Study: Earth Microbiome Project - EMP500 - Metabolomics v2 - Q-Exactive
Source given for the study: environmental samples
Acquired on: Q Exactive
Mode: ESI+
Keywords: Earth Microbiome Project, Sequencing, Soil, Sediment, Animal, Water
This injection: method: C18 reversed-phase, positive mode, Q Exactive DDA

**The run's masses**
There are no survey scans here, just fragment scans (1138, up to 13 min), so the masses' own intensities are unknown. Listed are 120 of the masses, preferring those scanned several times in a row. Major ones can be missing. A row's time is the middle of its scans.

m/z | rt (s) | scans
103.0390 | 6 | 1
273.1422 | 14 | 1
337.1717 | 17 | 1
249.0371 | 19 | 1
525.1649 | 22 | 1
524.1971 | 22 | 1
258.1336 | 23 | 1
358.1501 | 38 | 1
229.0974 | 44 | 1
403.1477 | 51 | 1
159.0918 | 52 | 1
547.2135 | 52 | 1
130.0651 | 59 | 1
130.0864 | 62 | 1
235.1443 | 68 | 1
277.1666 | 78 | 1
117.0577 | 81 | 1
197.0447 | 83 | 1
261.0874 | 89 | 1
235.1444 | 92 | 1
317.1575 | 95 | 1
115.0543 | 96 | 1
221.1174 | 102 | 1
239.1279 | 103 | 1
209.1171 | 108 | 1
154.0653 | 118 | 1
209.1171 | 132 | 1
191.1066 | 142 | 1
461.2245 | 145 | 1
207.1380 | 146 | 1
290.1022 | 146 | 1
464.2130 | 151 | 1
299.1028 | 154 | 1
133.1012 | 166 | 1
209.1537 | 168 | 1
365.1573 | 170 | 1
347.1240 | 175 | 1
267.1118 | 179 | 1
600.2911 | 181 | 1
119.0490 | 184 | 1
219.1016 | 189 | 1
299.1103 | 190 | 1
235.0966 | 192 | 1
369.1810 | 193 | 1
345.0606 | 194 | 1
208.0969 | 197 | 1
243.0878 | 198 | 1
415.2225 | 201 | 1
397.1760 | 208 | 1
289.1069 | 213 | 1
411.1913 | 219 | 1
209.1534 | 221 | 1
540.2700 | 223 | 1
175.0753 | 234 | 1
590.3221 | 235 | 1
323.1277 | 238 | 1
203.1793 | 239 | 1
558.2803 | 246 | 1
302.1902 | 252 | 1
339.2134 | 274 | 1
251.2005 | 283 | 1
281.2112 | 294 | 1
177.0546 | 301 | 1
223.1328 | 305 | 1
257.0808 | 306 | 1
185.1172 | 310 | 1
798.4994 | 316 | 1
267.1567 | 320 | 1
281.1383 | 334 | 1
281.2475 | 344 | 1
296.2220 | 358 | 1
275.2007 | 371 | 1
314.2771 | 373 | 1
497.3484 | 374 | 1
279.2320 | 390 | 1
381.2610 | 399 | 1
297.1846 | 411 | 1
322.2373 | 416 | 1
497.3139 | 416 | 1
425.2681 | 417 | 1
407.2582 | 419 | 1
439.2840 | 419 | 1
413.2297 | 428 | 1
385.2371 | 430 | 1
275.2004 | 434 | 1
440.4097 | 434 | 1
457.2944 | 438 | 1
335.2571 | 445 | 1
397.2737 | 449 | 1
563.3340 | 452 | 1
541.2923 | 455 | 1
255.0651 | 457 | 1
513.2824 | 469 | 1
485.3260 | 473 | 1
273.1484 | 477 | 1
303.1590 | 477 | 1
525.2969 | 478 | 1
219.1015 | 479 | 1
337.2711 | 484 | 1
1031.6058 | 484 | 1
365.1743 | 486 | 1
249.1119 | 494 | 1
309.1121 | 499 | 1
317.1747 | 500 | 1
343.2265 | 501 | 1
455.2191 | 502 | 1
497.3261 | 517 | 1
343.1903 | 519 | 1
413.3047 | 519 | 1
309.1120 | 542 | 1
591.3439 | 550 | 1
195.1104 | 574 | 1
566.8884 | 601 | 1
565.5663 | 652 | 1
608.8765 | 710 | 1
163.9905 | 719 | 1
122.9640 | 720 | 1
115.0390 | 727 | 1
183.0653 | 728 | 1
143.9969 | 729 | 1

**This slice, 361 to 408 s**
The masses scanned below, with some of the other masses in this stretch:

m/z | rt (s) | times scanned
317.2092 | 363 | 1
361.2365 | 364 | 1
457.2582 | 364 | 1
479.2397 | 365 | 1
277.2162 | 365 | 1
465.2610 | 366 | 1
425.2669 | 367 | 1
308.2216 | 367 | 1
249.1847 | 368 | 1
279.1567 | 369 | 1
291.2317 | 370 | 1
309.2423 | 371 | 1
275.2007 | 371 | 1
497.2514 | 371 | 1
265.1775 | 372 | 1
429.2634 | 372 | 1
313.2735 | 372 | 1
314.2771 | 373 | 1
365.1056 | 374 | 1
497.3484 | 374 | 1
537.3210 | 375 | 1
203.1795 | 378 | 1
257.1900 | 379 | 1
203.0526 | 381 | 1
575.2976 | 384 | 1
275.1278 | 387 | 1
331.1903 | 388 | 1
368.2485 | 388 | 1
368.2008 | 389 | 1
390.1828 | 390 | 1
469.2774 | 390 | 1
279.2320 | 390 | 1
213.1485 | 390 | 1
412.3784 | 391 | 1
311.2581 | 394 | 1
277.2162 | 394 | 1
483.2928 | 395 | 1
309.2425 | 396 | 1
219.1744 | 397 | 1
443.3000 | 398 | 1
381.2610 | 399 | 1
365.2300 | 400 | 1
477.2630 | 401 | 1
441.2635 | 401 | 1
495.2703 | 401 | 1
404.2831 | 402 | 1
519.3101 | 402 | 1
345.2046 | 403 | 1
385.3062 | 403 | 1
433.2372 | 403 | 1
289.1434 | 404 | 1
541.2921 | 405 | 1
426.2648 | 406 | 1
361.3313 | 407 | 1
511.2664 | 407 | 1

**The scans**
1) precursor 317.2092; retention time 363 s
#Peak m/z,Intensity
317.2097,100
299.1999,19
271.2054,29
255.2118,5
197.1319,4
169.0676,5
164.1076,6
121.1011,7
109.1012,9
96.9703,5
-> Best ion formula, uncertain: C18H30NaO3+. This scan alone may not settle the call.

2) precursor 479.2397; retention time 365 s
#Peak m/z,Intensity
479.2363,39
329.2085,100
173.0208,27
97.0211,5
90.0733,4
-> Best ion formula, uncertain: C27H36NaO6+. (p = 0.77).
Peak assignments:
m/z 173.0208 C8H6NaO3+
m/z 329.2085 C19H30NaO3+
m/z 479.2363 C27H36NaO6+ (precursor)

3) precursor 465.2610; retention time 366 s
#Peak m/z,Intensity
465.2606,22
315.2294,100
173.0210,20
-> Best ion formula, uncertain: C27H38NaO5+. (p = 0.76).
Peak assignments:
m/z 173.0210 C8H6NaO3+
m/z 315.2294 C19H32NaO2+
m/z 465.2606 C27H38NaO5+ (precursor)

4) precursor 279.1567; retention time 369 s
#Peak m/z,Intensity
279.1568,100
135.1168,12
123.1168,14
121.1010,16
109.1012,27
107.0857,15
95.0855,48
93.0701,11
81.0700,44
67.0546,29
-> Best ion formula, uncertain: C14H24NaO4+. (p = 0.59).
Peak assignments:
m/z 67.0546 C5H7+
m/z 81.0700 C6H9+
m/z 93.0701 C7H9+
m/z 95.0855 C7H11+
m/z 107.0857 C8H11+
m/z 109.1012 C8H13+
m/z 121.1010 C9H13+
m/z 123.1168 C9H15+
m/z 135.1168 C10H15+
m/z 279.1568 C14H24NaO4+ (precursor)

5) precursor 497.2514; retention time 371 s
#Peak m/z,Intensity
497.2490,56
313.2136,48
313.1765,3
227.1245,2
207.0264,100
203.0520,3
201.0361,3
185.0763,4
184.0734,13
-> Best ion formula, uncertain: C27H38NaO7+. (p = 0.68).
Peak assignments:
m/z 207.0264 C8H8NaO5+
m/z 313.2136 C19H30NaO2+
m/z 497.2490 C27H38NaO7+ (precursor)

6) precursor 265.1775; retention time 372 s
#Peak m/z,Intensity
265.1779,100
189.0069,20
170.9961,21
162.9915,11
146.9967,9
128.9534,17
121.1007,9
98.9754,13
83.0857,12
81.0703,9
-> Small ions: 121.1007 C9H13+, 83.0857 C6H11+, 81.0703 C6H9+. No formula scored well. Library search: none.

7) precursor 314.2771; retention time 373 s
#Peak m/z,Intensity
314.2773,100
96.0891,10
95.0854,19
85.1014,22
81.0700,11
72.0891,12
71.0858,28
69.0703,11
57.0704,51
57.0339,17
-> Ion formula C19H37O3+; adduct and structure open. (p = 0.98) Likely class: Fatty Acyls. What was isolated is the M+1 isotope of that ion.

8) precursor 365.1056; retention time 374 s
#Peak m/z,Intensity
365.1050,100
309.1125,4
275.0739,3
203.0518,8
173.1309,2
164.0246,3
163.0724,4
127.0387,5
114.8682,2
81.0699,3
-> C12H22NaO11+; most likely C12H22O11 as [M+Na]+. No structure assigned. (p = 0.79). Likely class: Organooxygen compounds.
Peak assignments:
m/z 81.0699 C6H9+
m/z 127.0387 C6H7O3+
m/z 163.0724 C8H12NaO2+
m/z 203.0518 C6H12NaO6+
m/z 275.0739 C9H16NaO8+
m/z 365.1050 C12H22NaO11+ (precursor)

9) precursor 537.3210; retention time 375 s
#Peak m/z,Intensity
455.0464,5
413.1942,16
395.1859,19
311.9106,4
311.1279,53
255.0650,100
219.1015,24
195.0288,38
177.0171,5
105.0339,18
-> C33H45O6+; most likely C33H44O6 as [M+H]+. No structure assigned. (p = 0.94).
Peak assignments:
m/z 105.0339 C7H5O+
m/z 195.0288 C9H7O5+
m/z 219.1015 C13H15O3+
m/z 255.0650 C15H11O4+
m/z 311.1279 C19H19O4+
m/z 395.1859 C24H27O5+

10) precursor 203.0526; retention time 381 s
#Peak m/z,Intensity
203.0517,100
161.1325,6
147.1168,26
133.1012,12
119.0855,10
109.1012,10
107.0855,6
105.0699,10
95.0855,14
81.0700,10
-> Best ion formula, uncertain: C6H12NaO6+. The call may need more than this one scan.

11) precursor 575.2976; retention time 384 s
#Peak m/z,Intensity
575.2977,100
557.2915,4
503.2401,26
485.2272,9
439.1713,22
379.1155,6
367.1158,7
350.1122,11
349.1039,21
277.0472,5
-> C33H44NaO7+; most likely C33H44O7 as [M+Na]+. No structure assigned. (p = 0.99).
Peak assignments:
m/z 277.0472 C15H10NaO4+
m/z 349.1039 C19H18NaO5+
m/z 350.1122 C19H19NaO5+•
m/z 367.1158 C19H20NaO6+
m/z 379.1155 C20H20NaO6+
m/z 439.1713 C23H28NaO7+
m/z 503.2401 C29H36NaO6+
m/z 575.2977 C33H44NaO7+ (precursor)

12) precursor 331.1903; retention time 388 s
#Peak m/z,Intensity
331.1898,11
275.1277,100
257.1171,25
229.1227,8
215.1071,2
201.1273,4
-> Ion formula C20H27O4+; adduct and structure open. (p = 0.99).
Peak assignments:
m/z 229.1227 C15H17O2+
m/z 257.1171 C16H17O3+
m/z 275.1277 C16H19O4+
m/z 331.1898 C20H27O4+ (precursor)

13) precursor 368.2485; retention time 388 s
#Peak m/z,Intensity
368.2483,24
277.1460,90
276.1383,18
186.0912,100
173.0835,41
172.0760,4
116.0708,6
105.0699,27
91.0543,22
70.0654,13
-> Small ions: 116.0708 C5H10NO2+, 105.0699 C8H9+, 91.0543 C7H7+, 70.0654 C4H8N+. Often a marker: 91.0543 (benzyl or tropylium); isomers are possible. No formula scored well. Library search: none.

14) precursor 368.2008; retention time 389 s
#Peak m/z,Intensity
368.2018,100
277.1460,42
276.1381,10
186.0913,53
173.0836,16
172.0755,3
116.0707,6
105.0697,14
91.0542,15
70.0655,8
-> Best formula C26H25NO as [M+H]+; not identified further.
Peak assignments:
m/z 70.0655 C4H8N+
m/z 91.0542 C7H7+
m/z 105.0697 C8H9+
m/z 172.0755 C11H10NO+
m/z 173.0836 C11H11NO+•
m/z 186.0913 C12H12NO+
m/z 276.1381 C19H18NO+
m/z 277.1460 C19H19NO+•
m/z 368.2018 C26H26NO+ (precursor)

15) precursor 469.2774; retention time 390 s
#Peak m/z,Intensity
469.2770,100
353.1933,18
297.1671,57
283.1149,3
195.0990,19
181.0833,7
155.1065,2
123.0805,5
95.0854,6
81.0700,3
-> Best ion formula, uncertain: C23H42NaO8+. Another ion of the same compound would help confirm this. (p = 0.66).
Peak assignments:
m/z 81.0700 C6H9+
m/z 95.0854 C7H11+
m/z 123.0805 C8H11O+
m/z 155.1065 C9H15O2+
m/z 181.0833 C8H14NaO3+
m/z 195.0990 C9H16NaO3+
m/z 283.1149 C12H20NaO6+
m/z 297.1671 C14H26NaO5+
m/z 353.1933 C17H30NaO6+
m/z 469.2770 C23H42NaO8+ (precursor)

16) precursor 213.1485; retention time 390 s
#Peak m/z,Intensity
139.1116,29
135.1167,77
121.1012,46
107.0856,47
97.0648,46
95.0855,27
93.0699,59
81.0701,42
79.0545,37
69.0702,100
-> Ion formula C12H21O3+; adduct and structure open. (p = 1.00).
Peak assignments:
m/z 69.0702 C5H9+
m/z 79.0545 C6H7+
m/z 81.0701 C6H9+
m/z 93.0699 C7H9+
m/z 95.0855 C7H11+
m/z 97.0648 C6H9O+
m/z 107.0856 C8H11+
m/z 121.1012 C9H13+
m/z 135.1167 C10H15+
m/z 139.1116 C9H15O+

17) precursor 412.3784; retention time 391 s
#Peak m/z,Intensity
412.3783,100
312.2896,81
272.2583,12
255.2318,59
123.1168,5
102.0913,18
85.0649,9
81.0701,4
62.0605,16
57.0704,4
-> C25H50NO3+; most likely C25H49NO3 as [M+H]+. No structure assigned. (p = 0.90). Likely class: Fatty Acyls.
Possible structures for C25H49NO3 [M+H]+ (probability):
CCCCCCCCCCCCCC(=O)OCCN1C(C)(C)CC(O)CC1(C)C (in silico) 18%
something else 82%
Peak assignments:
m/z 57.0704 C4H9+
m/z 62.0605 C2H8NO+
m/z 81.0701 C6H9+
m/z 85.0649 C5H9O+
m/z 102.0913 C5H12NO+
m/z 123.1168 C9H15+
m/z 255.2318 C16H31O2+
m/z 272.2583 C16H34NO2+
m/z 312.2896 C19H38NO2+
m/z 412.3783 C25H50NO3+ (precursor)

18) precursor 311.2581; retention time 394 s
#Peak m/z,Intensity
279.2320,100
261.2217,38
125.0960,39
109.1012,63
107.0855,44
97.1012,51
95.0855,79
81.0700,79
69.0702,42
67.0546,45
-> Ion formula C19H35O3+; adduct and structure open. (p = 1.00).
Peak assignments:
m/z 67.0546 C5H7+
m/z 69.0702 C5H9+
m/z 81.0700 C6H9+
m/z 95.0855 C7H11+
m/z 97.1012 C7H13+
m/z 107.0855 C8H11+
m/z 109.1012 C8H13+
m/z 125.0960 C8H13O+
m/z 261.2217 C18H29O+
m/z 279.2320 C18H31O2+

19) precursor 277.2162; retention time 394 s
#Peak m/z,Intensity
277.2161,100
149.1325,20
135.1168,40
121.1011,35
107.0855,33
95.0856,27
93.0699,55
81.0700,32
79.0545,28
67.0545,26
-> Ion formula C18H29O2+; adduct and structure open. (p = 1.00).
Peak assignments:
m/z 67.0545 C5H7+
m/z 79.0545 C6H7+
m/z 81.0700 C6H9+
m/z 93.0699 C7H9+
m/z 95.0856 C7H11+
m/z 107.0855 C8H11+
m/z 121.1011 C9H13+
m/z 135.1168 C10H15+
m/z 149.1325 C11H17+
m/z 277.2161 C18H29O2+ (precursor)

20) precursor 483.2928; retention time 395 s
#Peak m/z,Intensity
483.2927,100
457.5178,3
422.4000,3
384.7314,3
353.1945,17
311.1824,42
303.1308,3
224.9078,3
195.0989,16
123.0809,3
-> C24H44NaO8+; most likely C24H44O8 as [M+Na]+. No structure assigned. This scan alone may not settle the call. (p = 0.91).
Peak assignments:
m/z 123.0809 C8H11O+
m/z 195.0989 C9H16NaO3+
m/z 311.1824 C15H28NaO5+
m/z 483.2927 C24H44NaO8+ (precursor)

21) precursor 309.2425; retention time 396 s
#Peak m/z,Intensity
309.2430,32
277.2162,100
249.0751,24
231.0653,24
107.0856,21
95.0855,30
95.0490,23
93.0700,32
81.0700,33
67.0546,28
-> Level 3: related to FA 18:3;O, with +CH2 (+14.0157 Da). Formula C19H32O3, [M+H]+. Suggests one more CH2 (methylated form or homolog). The scaffold is a hypothesis.
Peak assignments:
m/z 67.0546 C5H7+
m/z 81.0700 C6H9+
m/z 93.0700 C7H9+
m/z 95.0490 C6H7O+
m/z 95.0855 C7H11+
m/z 107.0856 C8H11+
m/z 277.2162 C18H29O2+
m/z 309.2430 C19H33O3+ (precursor)

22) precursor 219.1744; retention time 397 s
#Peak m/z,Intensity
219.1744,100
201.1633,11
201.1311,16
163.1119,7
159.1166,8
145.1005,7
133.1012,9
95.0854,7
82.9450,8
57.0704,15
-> Ion formula C15H23O+; adduct and structure open. (p = 1.00). Likely class: Prenol lipids.
Possible structures for C15H22O [M+H]+ (probability):
Nootkatone, C=C(C)C1CCC2=CC(=O)CC(C)C2(C)C1 24%
something else 76%
Peak assignments:
m/z 57.0704 C4H9+
m/z 95.0854 C7H11+
m/z 133.1012 C10H13+
m/z 145.1005 C11H13+
m/z 159.1166 C12H15+
m/z 163.1119 C11H15O+
m/z 201.1633 C15H21+
m/z 219.1744 C15H23O+ (precursor)

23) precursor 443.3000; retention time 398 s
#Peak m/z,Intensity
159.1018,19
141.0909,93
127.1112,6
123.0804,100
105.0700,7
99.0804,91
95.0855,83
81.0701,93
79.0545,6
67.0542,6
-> Ion formula C24H43O7+; adduct and structure open. (p = 0.98).
Peak assignments:
m/z 67.0542 C5H7+
m/z 79.0545 C6H7+
m/z 81.0701 C6H9+
m/z 95.0855 C7H11+
m/z 99.0804 C6H11O+
m/z 105.0700 C8H9+
m/z 123.0804 C8H11O+
m/z 127.1112 C8H15O+
m/z 141.0909 C8H13O2+
m/z 159.1018 C8H15O3+

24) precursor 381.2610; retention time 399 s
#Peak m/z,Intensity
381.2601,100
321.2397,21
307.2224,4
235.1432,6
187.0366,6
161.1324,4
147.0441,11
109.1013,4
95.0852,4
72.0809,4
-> C20H38NaO5+; most likely C20H38O5 as [M+Na]+. No structure assigned. This scan alone may not settle the call. (p = 0.90).
Peak assignments:
m/z 95.0852 C7H11+
m/z 109.1013 C8H13+
m/z 161.1324 C12H17+
m/z 321.2397 C18H34NaO3+
m/z 381.2601 C20H38NaO5+ (precursor)

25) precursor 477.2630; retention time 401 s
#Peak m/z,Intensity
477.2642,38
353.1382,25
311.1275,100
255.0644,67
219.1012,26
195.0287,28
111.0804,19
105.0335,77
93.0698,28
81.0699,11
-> Candidate ion formulas, none certain: C30H37O5+ 0.78; C22H41N2O7S+ 0.21. If C30H37O5+: assigned product ions: 353.1382 C21H21O5+, 311.1275 C19H19O4+, 255.0644 C15H11O4+, 219.1012 C13H15O3+, 195.0287 C9H7O5+, 111.0804 C7H11O+, 105.0335 C7H5O+, 93.0698 C7H9+, 81.0699 C6H9+. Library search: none.

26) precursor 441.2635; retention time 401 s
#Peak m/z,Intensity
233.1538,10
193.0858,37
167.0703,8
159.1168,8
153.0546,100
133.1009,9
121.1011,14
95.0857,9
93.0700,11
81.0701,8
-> Ion formula C27H37O5+; adduct and structure open. (p = 0.99).
Peak assignments:
m/z 81.0701 C6H9+
m/z 93.0700 C7H9+
m/z 95.0857 C7H11+
m/z 121.1011 C9H13+
m/z 133.1009 C10H13+
m/z 153.0546 C8H9O3+
m/z 159.1168 C12H15+
m/z 167.0703 C9H11O3+
m/z 193.0858 C11H13O3+
m/z 233.1538 C15H21O2+

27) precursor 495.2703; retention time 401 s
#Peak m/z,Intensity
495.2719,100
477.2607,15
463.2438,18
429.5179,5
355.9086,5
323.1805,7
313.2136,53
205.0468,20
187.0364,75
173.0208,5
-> C28H40NaO6+; most likely C28H40O6 as [M+Na]+. No structure assigned. (p = 0.94).
Peak assignments:
m/z 173.0208 C8H6NaO3+
m/z 187.0364 C9H8NaO3+
m/z 205.0468 C9H10NaO4+
m/z 313.2136 C19H30NaO2+
m/z 477.2607 C28H38NaO5+
m/z 495.2719 C28H40NaO6+ (precursor)

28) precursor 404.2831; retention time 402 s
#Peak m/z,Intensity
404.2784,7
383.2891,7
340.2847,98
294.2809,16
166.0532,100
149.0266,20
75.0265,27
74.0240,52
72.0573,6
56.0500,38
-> C21H42NO4S+; most likely C21H41NO4S as [M+H]+. No structure assigned. (p = 0.99).
Possible structures for C21H41NO4S [M+H]+ (probability):
2-(hexadecanoylamino)-4-methylsulfinylbutanoic acid, CCCCCCCCCCCCCCCC(=O)NC(CCS(C)=O)C(=O)O (in silico) 16%
something else 84%
Peak assignments:
m/z 56.0500 C3H6N+
m/z 74.0240 C2H4NO2+
m/z 75.0265 C3H7S+
m/z 149.0266 C5H9O3S+
m/z 166.0532 C5H12NO3S+
m/z 340.2847 C20H38NO3+
m/z 404.2784 C21H42NO4S+ (precursor)

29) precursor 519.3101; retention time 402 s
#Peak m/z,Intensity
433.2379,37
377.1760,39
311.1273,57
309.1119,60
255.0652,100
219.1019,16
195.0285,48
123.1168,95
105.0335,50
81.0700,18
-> C33H43O5+; most likely C33H42O5 as [M+H]+. No structure assigned. (p = 0.81).
Peak assignments:
m/z 81.0700 C6H9+
m/z 105.0335 C7H5O+
m/z 123.1168 C9H15+
m/z 195.0285 C9H7O5+
m/z 219.1019 C13H15O3+
m/z 255.0652 C15H11O4+
m/z 309.1119 C19H17O4+
m/z 311.1273 C19H19O4+
m/z 433.2379 C28H33O4+

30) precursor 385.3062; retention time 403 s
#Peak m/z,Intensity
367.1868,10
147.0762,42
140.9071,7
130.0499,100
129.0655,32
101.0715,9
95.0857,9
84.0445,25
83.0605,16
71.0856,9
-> Putatively Gln-C16:0 (C21H40N2O4, [M+H]+): CCCCCCCCCCCCCCCC(=O)NC(CCC(N)=O)C(=O)O The spectrum does not place double bonds or branches.
Peak assignments:
m/z 83.0605 C4H7N2+
m/z 84.0445 C4H6NO+
m/z 95.0857 C7H11+
m/z 101.0715 C4H9N2O+
m/z 129.0655 C5H9N2O2+
m/z 130.0499 C5H8NO3+
m/z 147.0762 C5H11N2O3+

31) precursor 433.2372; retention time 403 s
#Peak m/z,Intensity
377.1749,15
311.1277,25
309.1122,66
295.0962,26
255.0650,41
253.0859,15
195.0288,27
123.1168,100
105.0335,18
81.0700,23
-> Best ion formula, uncertain: C28H33O4+. (p = 0.74).
Peak assignments:
m/z 81.0700 C6H9+
m/z 105.0335 C7H5O+
m/z 123.1168 C9H15+
m/z 253.0859 C16H13O3+
m/z 255.0650 C15H11O4+
m/z 295.0962 C18H15O4+
m/z 309.1122 C19H17O4+
m/z 311.1277 C19H19O4+
m/z 377.1749 C24H25O4+

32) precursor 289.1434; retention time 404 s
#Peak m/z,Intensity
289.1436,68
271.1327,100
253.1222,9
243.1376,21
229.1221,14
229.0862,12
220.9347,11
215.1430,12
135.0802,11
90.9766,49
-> Ion formula C17H21O4+; adduct and structure open. (p = 0.99).
Peak assignments:
m/z 135.0802 C9H11O+
m/z 215.1430 C15H19O+
m/z 229.0862 C14H13O3+
m/z 229.1221 C15H17O2+
m/z 243.1376 C16H19O2+
m/z 253.1222 C17H17O2+
m/z 271.1327 C17H19O3+
m/z 289.1436 C17H21O4+ (precursor)

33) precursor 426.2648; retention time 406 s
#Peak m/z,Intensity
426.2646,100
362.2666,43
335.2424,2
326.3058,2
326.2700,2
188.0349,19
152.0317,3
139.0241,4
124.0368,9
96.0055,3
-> Elutes with scan 28, and the two masses fit one molecule, C21H41NO4S, as [M+H]+ there and [M+Na]+ here. So this ion is probably C21H41NNaO4S+.
Possible structures for C21H41NO4S [M+Na]+ (probability):
2-(hexadecanoylamino)-4-methylsulfinylbutanoic acid, CCCCCCCCCCCCCCCC(=O)NC(CCS(C)=O)C(=O)O (in silico) 13%
something else 87%
Peak assignments:
m/z 96.0055 C2H3NNaO2+
m/z 124.0368 C4H7NNaO2+
m/z 152.0317 C5H7NNaO3+
m/z 326.3058 C20H40NO2+
m/z 362.2666 C20H37NNaO3+
m/z 426.2646 C21H41NNaO4S+ (precursor)

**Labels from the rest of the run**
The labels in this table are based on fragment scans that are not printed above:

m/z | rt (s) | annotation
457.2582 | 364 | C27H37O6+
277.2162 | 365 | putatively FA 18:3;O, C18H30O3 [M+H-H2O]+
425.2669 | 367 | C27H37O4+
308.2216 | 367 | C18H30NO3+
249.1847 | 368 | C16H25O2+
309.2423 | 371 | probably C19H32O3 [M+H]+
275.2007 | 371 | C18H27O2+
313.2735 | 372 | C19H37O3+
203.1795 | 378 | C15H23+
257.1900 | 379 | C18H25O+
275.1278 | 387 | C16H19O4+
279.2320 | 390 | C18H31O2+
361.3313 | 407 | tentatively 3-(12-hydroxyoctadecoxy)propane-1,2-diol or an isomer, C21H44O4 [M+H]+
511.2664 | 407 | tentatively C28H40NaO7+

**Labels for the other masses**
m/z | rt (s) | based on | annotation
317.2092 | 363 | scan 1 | tentatively C18H30NaO3+
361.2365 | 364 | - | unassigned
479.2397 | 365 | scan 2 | tentatively C27H36NaO6+
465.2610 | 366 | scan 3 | tentatively C27H38NaO5+
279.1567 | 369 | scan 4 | tentatively C14H24NaO4+
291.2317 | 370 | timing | probably [M+H-H2O]+ of the molecule that gives 309.2423 (C19H32O3)
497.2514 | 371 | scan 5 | tentatively C27H38NaO7+
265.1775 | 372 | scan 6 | unassigned
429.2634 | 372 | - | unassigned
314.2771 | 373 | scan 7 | perhaps an isotope peak of C19H37O3+
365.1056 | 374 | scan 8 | probably C12H22O11 [M+Na]+
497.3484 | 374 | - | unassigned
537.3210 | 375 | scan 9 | probably C33H44O6 [M+H]+
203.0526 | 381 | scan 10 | tentatively C6H12NaO6+
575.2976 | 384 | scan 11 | probably C33H44O7 [M+Na]+
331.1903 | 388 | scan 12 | C20H27O4+
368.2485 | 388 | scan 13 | unassigned
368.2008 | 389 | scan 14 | probably C26H25NO [M+H]+
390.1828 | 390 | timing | probably [M+Na]+ of the molecule that gives 368.2008 (C26H25NO)
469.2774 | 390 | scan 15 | tentatively C23H42NaO8+
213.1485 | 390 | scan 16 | C12H21O3+
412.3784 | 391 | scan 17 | probably C25H49NO3 [M+H]+
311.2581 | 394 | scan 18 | C19H35O3+
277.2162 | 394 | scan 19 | C18H29O2+
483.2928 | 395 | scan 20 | probably C24H44O8 [M+Na]+
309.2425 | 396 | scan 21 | probably C19H32O3 [M+H]+
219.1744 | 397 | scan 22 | C15H23O+
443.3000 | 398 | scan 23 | C24H43O7+
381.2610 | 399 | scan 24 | probably C20H38O5 [M+Na]+
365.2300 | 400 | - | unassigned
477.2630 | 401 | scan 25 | unassigned
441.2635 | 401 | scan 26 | C27H37O5+
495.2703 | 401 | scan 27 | probably C28H40O6 [M+Na]+
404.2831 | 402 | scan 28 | probably C21H41NO4S [M+H]+
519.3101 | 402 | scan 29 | probably C33H42O5 [M+H]+
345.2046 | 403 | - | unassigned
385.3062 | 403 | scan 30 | putatively Gln-C16:0 or an isomer, C21H40N2O4 [M+H]+
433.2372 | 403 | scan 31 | tentatively C28H33O4+
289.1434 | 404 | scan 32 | C17H21O4+
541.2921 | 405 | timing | probably [M+Na]+ of the molecule that gives 519.3101 (C33H42O5)
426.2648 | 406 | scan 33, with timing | probably [M+Na]+ of the molecule that gives 404.2831 (C21H41NO4S)

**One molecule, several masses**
- At 371 s, 2 masses probably come from one molecule, C19H32O3: 309.2423 [M+H]+ and 291.2317 [M+H-H2O]+.
- At 389 s, 2 masses probably come from one molecule, C26H25NO: 368.2008 [M+H]+ and 390.1828 [M+Na]+.
- At 402 s, 2 masses probably come from one molecule, C21H41NO4S: 404.2831 [M+H]+ and 426.2648 [M+Na]+.
- At 402 s, 2 masses probably come from one molecule, C33H42O5: 519.3101 [M+H]+ and 541.2921 [M+Na]+.